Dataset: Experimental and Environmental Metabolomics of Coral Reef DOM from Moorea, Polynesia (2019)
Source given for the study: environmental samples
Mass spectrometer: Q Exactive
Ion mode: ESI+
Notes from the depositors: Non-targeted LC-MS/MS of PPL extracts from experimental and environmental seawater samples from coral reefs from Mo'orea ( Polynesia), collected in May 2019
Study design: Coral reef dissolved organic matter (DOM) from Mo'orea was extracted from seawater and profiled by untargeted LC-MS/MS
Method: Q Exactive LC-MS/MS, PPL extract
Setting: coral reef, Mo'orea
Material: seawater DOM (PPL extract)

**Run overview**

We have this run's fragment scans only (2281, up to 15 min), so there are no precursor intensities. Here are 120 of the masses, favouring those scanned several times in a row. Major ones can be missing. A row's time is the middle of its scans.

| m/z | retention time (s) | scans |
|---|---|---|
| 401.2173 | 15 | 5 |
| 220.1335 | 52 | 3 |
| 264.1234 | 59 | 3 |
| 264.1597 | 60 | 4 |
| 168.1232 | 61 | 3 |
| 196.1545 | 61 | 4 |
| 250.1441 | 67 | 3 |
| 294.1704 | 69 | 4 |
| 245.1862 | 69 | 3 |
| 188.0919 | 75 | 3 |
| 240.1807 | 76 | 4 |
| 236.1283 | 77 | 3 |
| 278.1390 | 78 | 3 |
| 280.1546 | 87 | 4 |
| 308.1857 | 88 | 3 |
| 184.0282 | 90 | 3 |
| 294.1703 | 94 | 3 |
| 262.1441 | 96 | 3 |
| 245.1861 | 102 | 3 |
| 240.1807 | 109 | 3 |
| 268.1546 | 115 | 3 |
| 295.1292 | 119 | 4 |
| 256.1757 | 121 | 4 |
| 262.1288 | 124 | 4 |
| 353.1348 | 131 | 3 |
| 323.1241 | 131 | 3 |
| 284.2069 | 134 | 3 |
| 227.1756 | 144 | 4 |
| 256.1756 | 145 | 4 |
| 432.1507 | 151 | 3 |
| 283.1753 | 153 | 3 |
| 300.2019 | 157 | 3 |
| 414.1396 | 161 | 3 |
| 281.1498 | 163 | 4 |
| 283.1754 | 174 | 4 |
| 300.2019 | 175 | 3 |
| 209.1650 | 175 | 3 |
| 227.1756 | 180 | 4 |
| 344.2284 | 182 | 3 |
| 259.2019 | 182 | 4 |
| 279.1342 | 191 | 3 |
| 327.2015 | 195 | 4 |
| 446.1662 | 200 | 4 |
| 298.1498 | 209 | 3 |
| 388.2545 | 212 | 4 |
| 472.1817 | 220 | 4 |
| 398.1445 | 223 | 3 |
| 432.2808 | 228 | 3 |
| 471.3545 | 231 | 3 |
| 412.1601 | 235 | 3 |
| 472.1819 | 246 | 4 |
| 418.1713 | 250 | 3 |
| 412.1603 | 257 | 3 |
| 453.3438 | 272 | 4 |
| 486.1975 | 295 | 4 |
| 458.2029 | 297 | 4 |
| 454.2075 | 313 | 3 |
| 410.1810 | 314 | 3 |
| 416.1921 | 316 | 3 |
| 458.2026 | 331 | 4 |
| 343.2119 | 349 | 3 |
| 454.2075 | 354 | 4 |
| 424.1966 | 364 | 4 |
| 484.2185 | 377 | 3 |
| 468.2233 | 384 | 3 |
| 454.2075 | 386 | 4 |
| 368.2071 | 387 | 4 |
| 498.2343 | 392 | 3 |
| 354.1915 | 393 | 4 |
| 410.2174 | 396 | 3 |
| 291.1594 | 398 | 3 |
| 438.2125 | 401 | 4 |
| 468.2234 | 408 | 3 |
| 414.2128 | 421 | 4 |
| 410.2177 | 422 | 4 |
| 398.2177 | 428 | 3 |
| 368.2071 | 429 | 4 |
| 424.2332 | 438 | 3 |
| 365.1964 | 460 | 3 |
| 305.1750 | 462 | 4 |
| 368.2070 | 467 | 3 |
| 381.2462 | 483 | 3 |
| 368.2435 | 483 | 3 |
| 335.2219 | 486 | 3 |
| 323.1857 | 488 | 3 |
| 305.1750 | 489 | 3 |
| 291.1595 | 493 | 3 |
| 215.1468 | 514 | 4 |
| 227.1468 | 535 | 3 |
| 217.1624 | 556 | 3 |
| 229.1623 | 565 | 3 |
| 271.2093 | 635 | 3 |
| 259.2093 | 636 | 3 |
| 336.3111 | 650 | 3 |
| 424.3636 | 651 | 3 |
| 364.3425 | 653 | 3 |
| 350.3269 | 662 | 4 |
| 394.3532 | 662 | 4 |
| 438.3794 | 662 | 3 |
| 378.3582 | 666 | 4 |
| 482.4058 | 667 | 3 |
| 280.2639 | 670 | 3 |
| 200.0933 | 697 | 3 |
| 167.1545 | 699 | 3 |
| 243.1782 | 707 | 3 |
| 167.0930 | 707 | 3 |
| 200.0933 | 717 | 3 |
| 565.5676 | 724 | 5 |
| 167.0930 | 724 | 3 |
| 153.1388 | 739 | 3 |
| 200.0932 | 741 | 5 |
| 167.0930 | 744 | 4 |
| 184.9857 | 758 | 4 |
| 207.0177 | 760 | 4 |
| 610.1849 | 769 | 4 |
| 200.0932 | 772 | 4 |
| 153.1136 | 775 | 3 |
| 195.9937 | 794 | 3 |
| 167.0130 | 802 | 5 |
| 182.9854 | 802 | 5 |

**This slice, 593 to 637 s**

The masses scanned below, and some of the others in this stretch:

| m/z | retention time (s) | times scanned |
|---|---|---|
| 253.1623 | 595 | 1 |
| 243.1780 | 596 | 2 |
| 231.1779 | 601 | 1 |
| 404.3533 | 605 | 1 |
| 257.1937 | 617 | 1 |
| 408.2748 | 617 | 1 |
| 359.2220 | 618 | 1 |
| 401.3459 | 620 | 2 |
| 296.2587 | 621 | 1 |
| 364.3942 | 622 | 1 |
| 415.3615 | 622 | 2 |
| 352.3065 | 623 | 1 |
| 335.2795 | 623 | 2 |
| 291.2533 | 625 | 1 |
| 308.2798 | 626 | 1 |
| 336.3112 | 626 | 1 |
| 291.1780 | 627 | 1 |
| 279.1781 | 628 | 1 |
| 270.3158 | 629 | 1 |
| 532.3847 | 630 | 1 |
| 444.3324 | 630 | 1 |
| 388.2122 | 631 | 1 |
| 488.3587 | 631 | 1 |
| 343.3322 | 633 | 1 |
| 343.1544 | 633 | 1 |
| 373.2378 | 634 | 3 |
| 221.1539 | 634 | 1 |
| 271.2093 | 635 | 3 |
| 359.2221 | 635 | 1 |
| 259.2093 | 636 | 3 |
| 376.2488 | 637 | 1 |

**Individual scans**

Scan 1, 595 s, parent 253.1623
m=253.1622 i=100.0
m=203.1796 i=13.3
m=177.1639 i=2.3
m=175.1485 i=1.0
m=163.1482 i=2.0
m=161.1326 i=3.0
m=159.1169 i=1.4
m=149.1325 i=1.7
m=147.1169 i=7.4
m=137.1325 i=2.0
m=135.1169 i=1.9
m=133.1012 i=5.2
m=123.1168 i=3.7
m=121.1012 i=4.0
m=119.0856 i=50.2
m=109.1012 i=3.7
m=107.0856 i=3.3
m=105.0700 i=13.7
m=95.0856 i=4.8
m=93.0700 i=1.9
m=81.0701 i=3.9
Ion formula probably C15H25OS+. Confidence 0.58.
Peaks:
- 81.0701: C6H9+ (loss of C9H16OS)
- 95.0856: C7H11+ (loss of C8H14OS)
- 105.0700: C8H9+ (loss of C7H16OS)
- 107.0856: C8H11+ (loss of C7H14OS)
- 109.1012: C8H13+ (loss of C7H12OS)
- 119.0856: C9H11+ (loss of C6H14OS)
- 121.1012: C9H13+ (loss of C6H12OS)
- 123.1168: C9H15+ (loss of C6H10OS)
- 133.1012: C10H13+ (loss of C5H12OS)
- 137.1325: C10H17+ (loss of C5H8OS)
- 147.1169: C11H15+ (loss of C4H10OS)
- 161.1326: C12H17+ (loss of C3H8OS)
- 177.1639: C13H21+ (loss of C2H4OS)
- 203.1796: C15H23+ (loss of H2OS)
- 253.1622: precursor

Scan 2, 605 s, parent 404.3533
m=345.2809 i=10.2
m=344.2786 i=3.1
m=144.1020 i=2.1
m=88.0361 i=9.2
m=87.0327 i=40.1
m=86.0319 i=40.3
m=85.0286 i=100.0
Precursor loses C3H9N to 345.2809. Fragments with one fitting formula: 85.0286 C4H5O2+.

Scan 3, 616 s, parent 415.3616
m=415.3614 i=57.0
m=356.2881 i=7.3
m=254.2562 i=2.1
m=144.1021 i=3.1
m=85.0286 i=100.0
Likely the lipid CAR 17:0 (C24H48NO4, [M]+). The selected precursor is its M+1 isotope peak. Confidence 0.78.

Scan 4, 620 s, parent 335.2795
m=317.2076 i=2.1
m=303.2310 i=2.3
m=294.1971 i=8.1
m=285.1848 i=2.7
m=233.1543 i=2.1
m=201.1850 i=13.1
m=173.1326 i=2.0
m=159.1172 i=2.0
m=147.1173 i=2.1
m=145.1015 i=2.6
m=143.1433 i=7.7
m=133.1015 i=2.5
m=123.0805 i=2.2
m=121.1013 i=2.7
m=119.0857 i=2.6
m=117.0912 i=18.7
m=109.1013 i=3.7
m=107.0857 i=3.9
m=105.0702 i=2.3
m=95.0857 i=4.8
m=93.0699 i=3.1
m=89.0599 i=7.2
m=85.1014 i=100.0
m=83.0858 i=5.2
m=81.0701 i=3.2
Ion C18H39O5+, likely [M+H]+ of C18H38O5; structure open. Confidence 0.81.
Chance of each structure for C18H38O5 [M+H]+:
- CCCC(C)COCC(C)OCC(C)OCC(C)OCC(C)O (0.18)
- 2-[2-[2-(2-hexoxypropoxy)propoxy]propoxy]propan-1-ol, CCCCCCOC(C)COC(C)COC(C)COC(C)CO (0.15)
- 2-[2-[2-(2-hexan-2-yloxypropoxy)propoxy]propoxy]propan-1-ol, CCCCC(C)OC(C)COC(C)COC(C)COC(C)CO (0.09)
- CCCCCCOCC(C)OCC(C)OCC(C)OCC(C)O (0.08)
- 2-[2-[2-(2-hexan-3-yloxypropoxy)propoxy]propoxy]propan-1-ol, CCCC(CC)OC(C)COC(C)COC(C)COC(C)CO (0.03)
- none of these (0.47)
Peaks:
- 83.0858: C6H11+
- 85.1014: C6H13+
- 95.0857: C7H11+
- 117.0912: C6H13O2+
- 143.1433: C9H19O+ (loss of C9H20O4)
- 201.1850: C12H25O2+ (loss of C6H14O3)

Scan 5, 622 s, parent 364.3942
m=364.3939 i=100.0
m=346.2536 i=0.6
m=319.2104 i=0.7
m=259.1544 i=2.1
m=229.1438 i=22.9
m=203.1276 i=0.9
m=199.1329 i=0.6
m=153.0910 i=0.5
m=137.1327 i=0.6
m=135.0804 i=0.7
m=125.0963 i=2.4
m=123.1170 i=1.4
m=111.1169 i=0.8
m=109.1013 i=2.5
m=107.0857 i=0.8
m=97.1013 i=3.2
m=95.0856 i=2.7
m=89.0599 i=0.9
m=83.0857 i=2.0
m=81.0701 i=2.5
Fragments with one fitting formula: 125.0963 C8H13O+, 123.1170 C9H15+, 109.1013 C8H13+, 97.1013 C7H13+, 95.0856 C7H11+, 83.0857 C6H11+, 81.0701 C6H9+.

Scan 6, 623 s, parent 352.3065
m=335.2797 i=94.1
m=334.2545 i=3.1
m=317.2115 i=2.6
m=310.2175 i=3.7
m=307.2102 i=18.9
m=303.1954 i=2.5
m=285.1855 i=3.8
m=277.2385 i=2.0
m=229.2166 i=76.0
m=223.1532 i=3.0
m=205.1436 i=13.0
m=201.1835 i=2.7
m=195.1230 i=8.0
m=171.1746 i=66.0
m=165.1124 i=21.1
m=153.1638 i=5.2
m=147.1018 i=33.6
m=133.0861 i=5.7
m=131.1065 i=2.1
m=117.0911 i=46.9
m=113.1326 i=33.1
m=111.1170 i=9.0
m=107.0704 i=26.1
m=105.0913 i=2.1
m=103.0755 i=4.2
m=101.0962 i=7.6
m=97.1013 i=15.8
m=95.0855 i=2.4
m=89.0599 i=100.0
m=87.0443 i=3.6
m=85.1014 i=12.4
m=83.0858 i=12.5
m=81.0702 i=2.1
Comes out with scan 4, and together they fit one molecule, C18H38O5, as [M+H]+ there and [M+NH4]+ here. From this scan alone: Precursor loses NH3 to 335.2797. Fragments with one fitting formula: 165.1124 C7H17O4+, 147.1018 C7H15O3+, 133.0861 C6H13O3+, 117.0911 C6H13O2+, 113.1326 C8H17+, 111.1170 C8H15+, 107.0704 C4H11O3+, 101.0962 C6H13O+, 97.1013 C7H13+, 89.0599 C4H9O2+, 85.1014 C6H13+, 83.0858 C6H11+. Possible markers: 89.0599 (polyethylene glycol unit).

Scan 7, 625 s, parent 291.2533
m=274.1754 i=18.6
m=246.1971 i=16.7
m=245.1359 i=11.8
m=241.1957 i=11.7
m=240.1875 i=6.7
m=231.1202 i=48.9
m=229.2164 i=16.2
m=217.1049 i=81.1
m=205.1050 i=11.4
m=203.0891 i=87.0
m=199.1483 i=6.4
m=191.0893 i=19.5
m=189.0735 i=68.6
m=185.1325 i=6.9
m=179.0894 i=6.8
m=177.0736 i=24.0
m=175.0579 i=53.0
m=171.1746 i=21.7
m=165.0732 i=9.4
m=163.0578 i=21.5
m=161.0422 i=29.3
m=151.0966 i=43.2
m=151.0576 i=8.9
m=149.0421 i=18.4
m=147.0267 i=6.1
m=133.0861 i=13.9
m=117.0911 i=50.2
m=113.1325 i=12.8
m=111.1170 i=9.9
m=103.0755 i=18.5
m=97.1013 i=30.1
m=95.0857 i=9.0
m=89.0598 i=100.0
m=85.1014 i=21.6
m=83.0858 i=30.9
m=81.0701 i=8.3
Ion C16H35O4+, likely [M+H]+ of C16H34O4; structure open.

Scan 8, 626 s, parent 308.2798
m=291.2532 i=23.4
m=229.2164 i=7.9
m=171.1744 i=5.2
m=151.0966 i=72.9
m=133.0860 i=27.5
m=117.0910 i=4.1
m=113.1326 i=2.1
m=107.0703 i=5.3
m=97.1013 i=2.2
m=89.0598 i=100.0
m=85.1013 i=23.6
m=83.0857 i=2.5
Elutes with scan 7, and together they fit one molecule, C16H34O4, as [M+H]+ there and [M+NH4]+ here. [M+NH4]+ of C16H34O4; a weak lead is 2-[2-(2-decoxyethoxy)ethoxy]ethanol, CCCCCCCCCCOCCOCCOCCO or something close to it. Confidence 0.56. Class: Organooxygen compounds.
Peaks:
- 85.1013: C6H13+
- 107.0703: C4H11O3+
- 117.0910: C6H13O2+
- 151.0966: C6H15O4+ (loss of C10H23N)
- 229.2164: C14H29O2+
- 291.2532: C16H35O4+ (loss of NH3)

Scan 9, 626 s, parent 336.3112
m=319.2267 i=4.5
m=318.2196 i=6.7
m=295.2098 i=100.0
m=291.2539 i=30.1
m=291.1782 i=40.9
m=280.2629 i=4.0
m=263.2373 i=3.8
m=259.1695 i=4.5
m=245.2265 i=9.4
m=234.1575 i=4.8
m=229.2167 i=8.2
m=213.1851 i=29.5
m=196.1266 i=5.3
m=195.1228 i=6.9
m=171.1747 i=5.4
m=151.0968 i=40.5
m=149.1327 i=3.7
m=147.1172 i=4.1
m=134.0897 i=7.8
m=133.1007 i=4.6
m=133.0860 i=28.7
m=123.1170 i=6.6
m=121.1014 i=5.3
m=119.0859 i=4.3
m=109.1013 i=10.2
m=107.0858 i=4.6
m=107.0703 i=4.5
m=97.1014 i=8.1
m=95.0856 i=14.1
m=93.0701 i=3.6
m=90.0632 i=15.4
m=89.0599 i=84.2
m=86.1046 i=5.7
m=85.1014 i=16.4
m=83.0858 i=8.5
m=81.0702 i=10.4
Ion formula C18H42NO4+; adduct and structure open. Confidence 0.93.
Peaks:
- 81.0702: C6H9+
- 83.0858: C6H11+
- 85.1014: C6H13+
- 95.0856: C7H11+
- 97.1014: C7H13+
- 107.0703: C4H11O3+
- 107.0858: C8H11+
- 109.1013: C8H13+
- 119.0859: C9H11+
- 121.1014: C9H13+
- 123.1170: C9H15+
- 133.1007: C10H13+
- 147.1172: C11H15+
- 151.0968: C6H15O4+ (loss of C12H27N)
- 171.1747: C11H23O+
- 291.2539: C16H35O4+ (loss of C2H7N)

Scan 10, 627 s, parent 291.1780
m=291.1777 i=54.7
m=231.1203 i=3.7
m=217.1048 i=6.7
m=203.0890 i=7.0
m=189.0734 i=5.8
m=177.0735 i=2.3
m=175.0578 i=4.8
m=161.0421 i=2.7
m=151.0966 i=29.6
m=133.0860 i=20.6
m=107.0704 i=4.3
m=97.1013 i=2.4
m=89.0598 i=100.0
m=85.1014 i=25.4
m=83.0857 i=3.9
Ion formula probably C18H27OS+. This scan alone may not settle the call. Some main peaks are unassigned, so the spectrum may be mixed.

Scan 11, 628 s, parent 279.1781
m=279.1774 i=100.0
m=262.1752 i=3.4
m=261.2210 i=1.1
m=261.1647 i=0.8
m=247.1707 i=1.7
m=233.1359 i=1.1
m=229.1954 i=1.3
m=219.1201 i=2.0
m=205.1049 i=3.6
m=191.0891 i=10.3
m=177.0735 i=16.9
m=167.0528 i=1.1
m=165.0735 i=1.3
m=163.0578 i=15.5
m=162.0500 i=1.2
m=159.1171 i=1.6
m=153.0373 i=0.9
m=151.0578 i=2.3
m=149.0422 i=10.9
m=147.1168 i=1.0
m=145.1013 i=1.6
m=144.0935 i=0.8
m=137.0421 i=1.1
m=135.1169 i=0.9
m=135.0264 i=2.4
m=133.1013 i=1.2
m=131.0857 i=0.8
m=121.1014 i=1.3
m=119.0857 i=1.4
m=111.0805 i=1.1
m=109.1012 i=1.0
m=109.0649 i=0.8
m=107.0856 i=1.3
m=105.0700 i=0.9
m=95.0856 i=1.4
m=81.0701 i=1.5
Ion formula probably C17H27OS+. Confidence 0.81.
Peaks:
- 81.0701: C6H9+ (loss of C11H18OS)
- 95.0856: C7H11+ (loss of C10H16OS)
- 105.0700: C8H9+ (loss of C9H18OS)
- 107.0856: C8H11+ (loss of C9H16OS)
- 109.0649: C7H9O+ (loss of C10H18S)
- 109.1012: C8H13+ (loss of C9H14OS)
- 111.0805: C7H11O+ (loss of C10H16S)
- 119.0857: C9H11+ (loss of C8H16OS)
- 121.1014: C9H13+ (loss of C8H14OS)
- 131.0857: C10H11+ (loss of C7H16OS)
- 133.1013: C10H13+ (loss of C7H14OS)
- 135.0264: C8H7S+ (loss of C9H20O)
- 135.1169: C10H15+ (loss of C7H12OS)
- 137.0421: C8H9S+ (loss of C9H18O)
- 145.1013: C11H13+ (loss of C6H14OS)
- 147.1168: C11H15+ (loss of C6H12OS)
- 149.0422: C9H9S+ (loss of C8H18O)
- 151.0578: C9H11S+ (loss of C8H16O)
- 153.0373: C8H9OS+ (loss of C9H18)
- 159.1171: C12H15+ (loss of C5H12OS)
- 163.0578: C10H11S+ (loss of C7H16O)
- 165.0735: C10H13S+ (loss of C7H14O)
- 167.0528: C9H11OS+ (loss of C8H16)
- 177.0735: C11H13S+ (loss of C6H14O)
- 191.0891: C12H15S+ (loss of C5H12O)
- 205.1049: C13H17S+ (loss of C4H10O)
- 219.1201: C14H19S+ (loss of C3H8O)
- 229.1954: C17H25+ (loss of H2OS)
- 233.1359: C15H21S+ (loss of C2H6O)
- 262.1752: C17H26S+•
- 279.1774: precursor

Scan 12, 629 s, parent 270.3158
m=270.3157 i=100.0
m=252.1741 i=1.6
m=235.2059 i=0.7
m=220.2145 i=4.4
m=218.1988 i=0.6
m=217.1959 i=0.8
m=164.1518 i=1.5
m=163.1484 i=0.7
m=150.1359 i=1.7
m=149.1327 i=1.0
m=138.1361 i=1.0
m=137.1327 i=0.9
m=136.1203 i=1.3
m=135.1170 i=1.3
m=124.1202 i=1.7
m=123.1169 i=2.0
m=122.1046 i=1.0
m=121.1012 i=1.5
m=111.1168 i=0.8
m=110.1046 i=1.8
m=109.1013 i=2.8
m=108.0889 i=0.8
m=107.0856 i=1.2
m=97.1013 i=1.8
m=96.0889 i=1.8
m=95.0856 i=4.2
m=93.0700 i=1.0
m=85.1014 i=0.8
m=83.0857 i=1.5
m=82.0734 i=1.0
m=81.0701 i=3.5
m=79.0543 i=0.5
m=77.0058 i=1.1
Ion formula C18H40N+; adduct and structure open. This scan alone may not settle the call.

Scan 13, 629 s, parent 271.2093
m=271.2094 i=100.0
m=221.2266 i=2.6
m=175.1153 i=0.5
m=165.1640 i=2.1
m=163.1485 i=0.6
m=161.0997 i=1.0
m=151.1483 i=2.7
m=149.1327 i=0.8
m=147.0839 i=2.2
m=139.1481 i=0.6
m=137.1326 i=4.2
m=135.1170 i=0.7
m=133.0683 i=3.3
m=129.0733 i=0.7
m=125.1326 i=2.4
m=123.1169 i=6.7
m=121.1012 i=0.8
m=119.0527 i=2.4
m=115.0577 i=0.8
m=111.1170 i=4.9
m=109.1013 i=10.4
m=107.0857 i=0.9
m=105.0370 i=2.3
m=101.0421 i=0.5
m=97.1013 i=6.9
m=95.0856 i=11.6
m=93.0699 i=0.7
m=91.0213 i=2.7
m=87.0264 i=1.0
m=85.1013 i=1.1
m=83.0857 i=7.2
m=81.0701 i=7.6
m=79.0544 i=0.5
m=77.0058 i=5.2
Ion C16H31OS+, likely [M+H]+ of C16H30OS; structure open. Confidence 0.88.
Peaks:
- 77.0058: C2H5OS+ (loss of C14H26)
- 79.0544: C6H7+
- 81.0701: C6H9+ (loss of C10H22OS)
- 83.0857: C6H11+ (loss of C10H20OS)
- 85.1013: C6H13+ (loss of C10H18OS)
- 87.0264: C4H7S+ (loss of C12H24O)
- 91.0213: C3H7OS+ (loss of C13H24)
- 93.0699: C7H9+
- 95.0856: C7H11+ (loss of C9H20OS)
- 97.1013: C7H13+ (loss of C9H18OS)
- 101.0421: C5H9S+ (loss of C11H22O)
- 105.0370: C4H9OS+ (loss of C12H22)
- 107.0857: C8H11+
- 109.1013: C8H13+ (loss of C8H18OS)
- 111.1170: C8H15+ (loss of C8H16OS)
- 115.0577: C6H11S+ (loss of C10H20O)
- 119.0527: C5H11OS+ (loss of C11H20)
- 121.1012: C9H13+
- 123.1169: C9H15+ (loss of C7H16OS)
- 125.1326: C9H17+ (loss of C7H14OS)
- 129.0733: C7H13S+ (loss of C9H18O)
- 133.0683: C6H13OS+ (loss of C10H18)
- 135.1170: C10H15+
- 137.1326: C10H17+ (loss of C6H14OS)
- 139.1481: C10H19+ (loss of C6H12OS)
- 147.0839: C7H15OS+ (loss of C9H16)
- 149.1327: C11H17+
- 151.1483: C11H19+ (loss of C5H12OS)
- 161.0997: C8H17OS+ (loss of C8H14)
- 163.1485: C12H19+
- 165.1640: C12H21+ (loss of C4H10OS)
- 175.1153: C9H19OS+ (loss of C7H12)
- 221.2266: C16H29+ (loss of H2OS)
- 271.2094: precursor

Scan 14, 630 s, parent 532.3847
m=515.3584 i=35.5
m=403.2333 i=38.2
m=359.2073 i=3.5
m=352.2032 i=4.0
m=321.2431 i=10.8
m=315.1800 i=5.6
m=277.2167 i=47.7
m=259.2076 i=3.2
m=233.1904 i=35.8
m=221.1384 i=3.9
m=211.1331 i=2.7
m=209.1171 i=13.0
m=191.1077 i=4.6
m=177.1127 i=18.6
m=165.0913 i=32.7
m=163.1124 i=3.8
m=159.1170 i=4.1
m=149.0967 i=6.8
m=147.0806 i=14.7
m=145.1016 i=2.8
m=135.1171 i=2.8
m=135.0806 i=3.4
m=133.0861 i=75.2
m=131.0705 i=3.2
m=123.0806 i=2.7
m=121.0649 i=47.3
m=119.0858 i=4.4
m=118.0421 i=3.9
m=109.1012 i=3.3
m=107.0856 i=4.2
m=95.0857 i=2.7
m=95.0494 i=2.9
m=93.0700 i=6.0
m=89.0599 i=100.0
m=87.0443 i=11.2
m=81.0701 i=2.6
[M+NH4]+ of C28H50O8, probably CC(C)(C)CC(C)(C)c1ccc(OCCOCCOCCOCCOCCOCCOCCO)cc1. Confidence 0.74. Class: Benzene and substituted derivatives.
Chance of each structure for C28H50O8 [M+NH4]+:
- CC(C)(C)CC(C)(C)c1ccc(OCCOCCOCCOCCOCCOCCOCCO)cc1 (0.74)
- none of these (0.26)
Peaks:
- 87.0443: C4H7O2+
- 93.0700: C7H9+
- 107.0856: C8H11+
- 119.0858: C9H11+
- 121.0649: C8H9O+
- 147.0806: C10H11O+
- 149.0967: C10H13O+
- 159.1170: C12H15+
- 165.0913: C10H13O2+
- 191.1077: C12H15O2+
- 209.1171: C12H17O3+
- 233.1904: C16H25O+ (*CCOc1ccc(C(C)(C)CC(C)(C)C)cc1)
- 277.2167: C18H29O2+ (*CCOCCOc1ccc(C(C)(C)CC(C)(C)C)cc1)
- 315.1800: C16H27O6+
- 403.2333: C20H35O8+ (*c1ccc(OCCOCCOCCOCCOCCOCCOCCO)cc1)
- 515.3584: C28H51O8+ (loss of NH3)

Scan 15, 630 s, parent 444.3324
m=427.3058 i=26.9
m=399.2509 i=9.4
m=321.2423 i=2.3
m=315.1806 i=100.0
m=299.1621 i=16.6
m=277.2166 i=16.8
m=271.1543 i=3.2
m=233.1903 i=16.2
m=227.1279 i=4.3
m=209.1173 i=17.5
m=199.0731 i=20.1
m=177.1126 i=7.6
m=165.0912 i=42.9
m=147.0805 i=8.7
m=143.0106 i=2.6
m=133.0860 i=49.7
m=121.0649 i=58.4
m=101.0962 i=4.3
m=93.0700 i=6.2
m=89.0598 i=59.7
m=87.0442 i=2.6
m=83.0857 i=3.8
[M+NH4]+ of C24H42O6, probably CC(C)(C)CC(C)(C)c1ccc(OCCOCCOCCOCCOCCO)cc1. Confidence 0.75. Class: Benzene and substituted derivatives.
Chance of each structure for C24H42O6 [M+NH4]+:
- CC(C)(C)CC(C)(C)c1ccc(OCCOCCOCCOCCOCCO)cc1 (0.75)
- none of these (0.25)
Peaks:
- 93.0700: C7H9+
- 101.0962: C6H13O+
- 121.0649: C8H9O+
- 147.0805: C10H11O+
- 165.0912: C10H13O2+
- 209.1173: C12H17O3+
- 227.1279: C12H19O4+
- 233.1903: C16H25O+ (*CCOc1ccc(C(C)(C)CC(C)(C)C)cc1)
- 315.1806: C16H27O6+ (*c1ccc(OCCOCCOCCOCCOCCO)cc1)
- 427.3058: C24H43O6+ (loss of NH3)

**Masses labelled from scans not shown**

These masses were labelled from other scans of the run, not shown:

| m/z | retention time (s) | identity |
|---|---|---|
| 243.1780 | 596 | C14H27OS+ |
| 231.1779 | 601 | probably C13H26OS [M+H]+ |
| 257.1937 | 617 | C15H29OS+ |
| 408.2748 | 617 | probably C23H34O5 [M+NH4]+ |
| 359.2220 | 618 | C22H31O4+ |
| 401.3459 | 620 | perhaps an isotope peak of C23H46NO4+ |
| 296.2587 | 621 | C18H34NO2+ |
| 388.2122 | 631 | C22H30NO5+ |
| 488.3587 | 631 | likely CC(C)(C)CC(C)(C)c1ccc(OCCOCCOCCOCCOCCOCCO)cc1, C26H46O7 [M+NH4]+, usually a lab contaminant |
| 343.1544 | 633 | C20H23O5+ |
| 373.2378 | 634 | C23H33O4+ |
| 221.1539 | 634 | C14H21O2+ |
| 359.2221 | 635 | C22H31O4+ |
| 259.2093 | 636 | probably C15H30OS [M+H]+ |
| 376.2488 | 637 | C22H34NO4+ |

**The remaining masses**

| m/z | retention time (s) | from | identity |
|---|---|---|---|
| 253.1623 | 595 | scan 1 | tentatively C15H25OS+ |
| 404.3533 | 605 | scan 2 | unlabelled |
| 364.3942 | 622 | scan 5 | unlabelled |
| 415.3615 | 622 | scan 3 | perhaps an isotope peak of C24H48NO4+ |
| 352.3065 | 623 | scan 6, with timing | probably [M+NH4]+ of the molecule that gives 335.2795 (C18H38O5) |
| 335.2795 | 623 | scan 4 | probably C18H38O5 [M+H]+ |
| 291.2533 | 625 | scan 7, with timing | probably [M+H]+ of the molecule that gives 308.2798 (tentatively 2-[2-(2-decoxyethoxy)ethoxy]ethanol or an isomer), usually a lab contaminant |
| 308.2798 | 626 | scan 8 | tentatively 2-[2-(2-decoxyethoxy)ethoxy]ethanol or an isomer, C16H34O4 [M+NH4]+, usually a lab contaminant |
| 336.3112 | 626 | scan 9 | C18H42NO4+, in a PEG-type series, so probably a contaminant |
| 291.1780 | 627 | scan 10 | tentatively C18H27OS+ (the spectrum may be mixed) |
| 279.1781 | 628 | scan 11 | tentatively C17H27OS+ |
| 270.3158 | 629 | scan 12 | probably C18H40N+ |
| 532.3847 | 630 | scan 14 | likely CC(C)(C)CC(C)(C)c1ccc(OCCOCCOCCOCCOCCOCCOCCO)cc1, C28H50O8 [M+NH4]+, usually a lab contaminant |
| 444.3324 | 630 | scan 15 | likely CC(C)(C)CC(C)(C)c1ccc(OCCOCCOCCOCCOCCO)cc1, C24H42O6 [M+NH4]+, usually a lab contaminant |
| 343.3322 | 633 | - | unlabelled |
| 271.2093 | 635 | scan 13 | probably C16H30OS [M+H]+ |

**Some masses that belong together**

- At 623 s, 2 masses probably come from one molecule, C18H38O5: 335.2795 [M+H]+ and 352.3065 [M+NH4]+.
- At 626 s, 2 masses probably come from one molecule, tentatively 2-[2-(2-decoxyethoxy)ethoxy]ethanol or an isomer (C16H34O4), usually a lab contaminant: 308.2798 [M+NH4]+ and 291.2533 [M+H]+.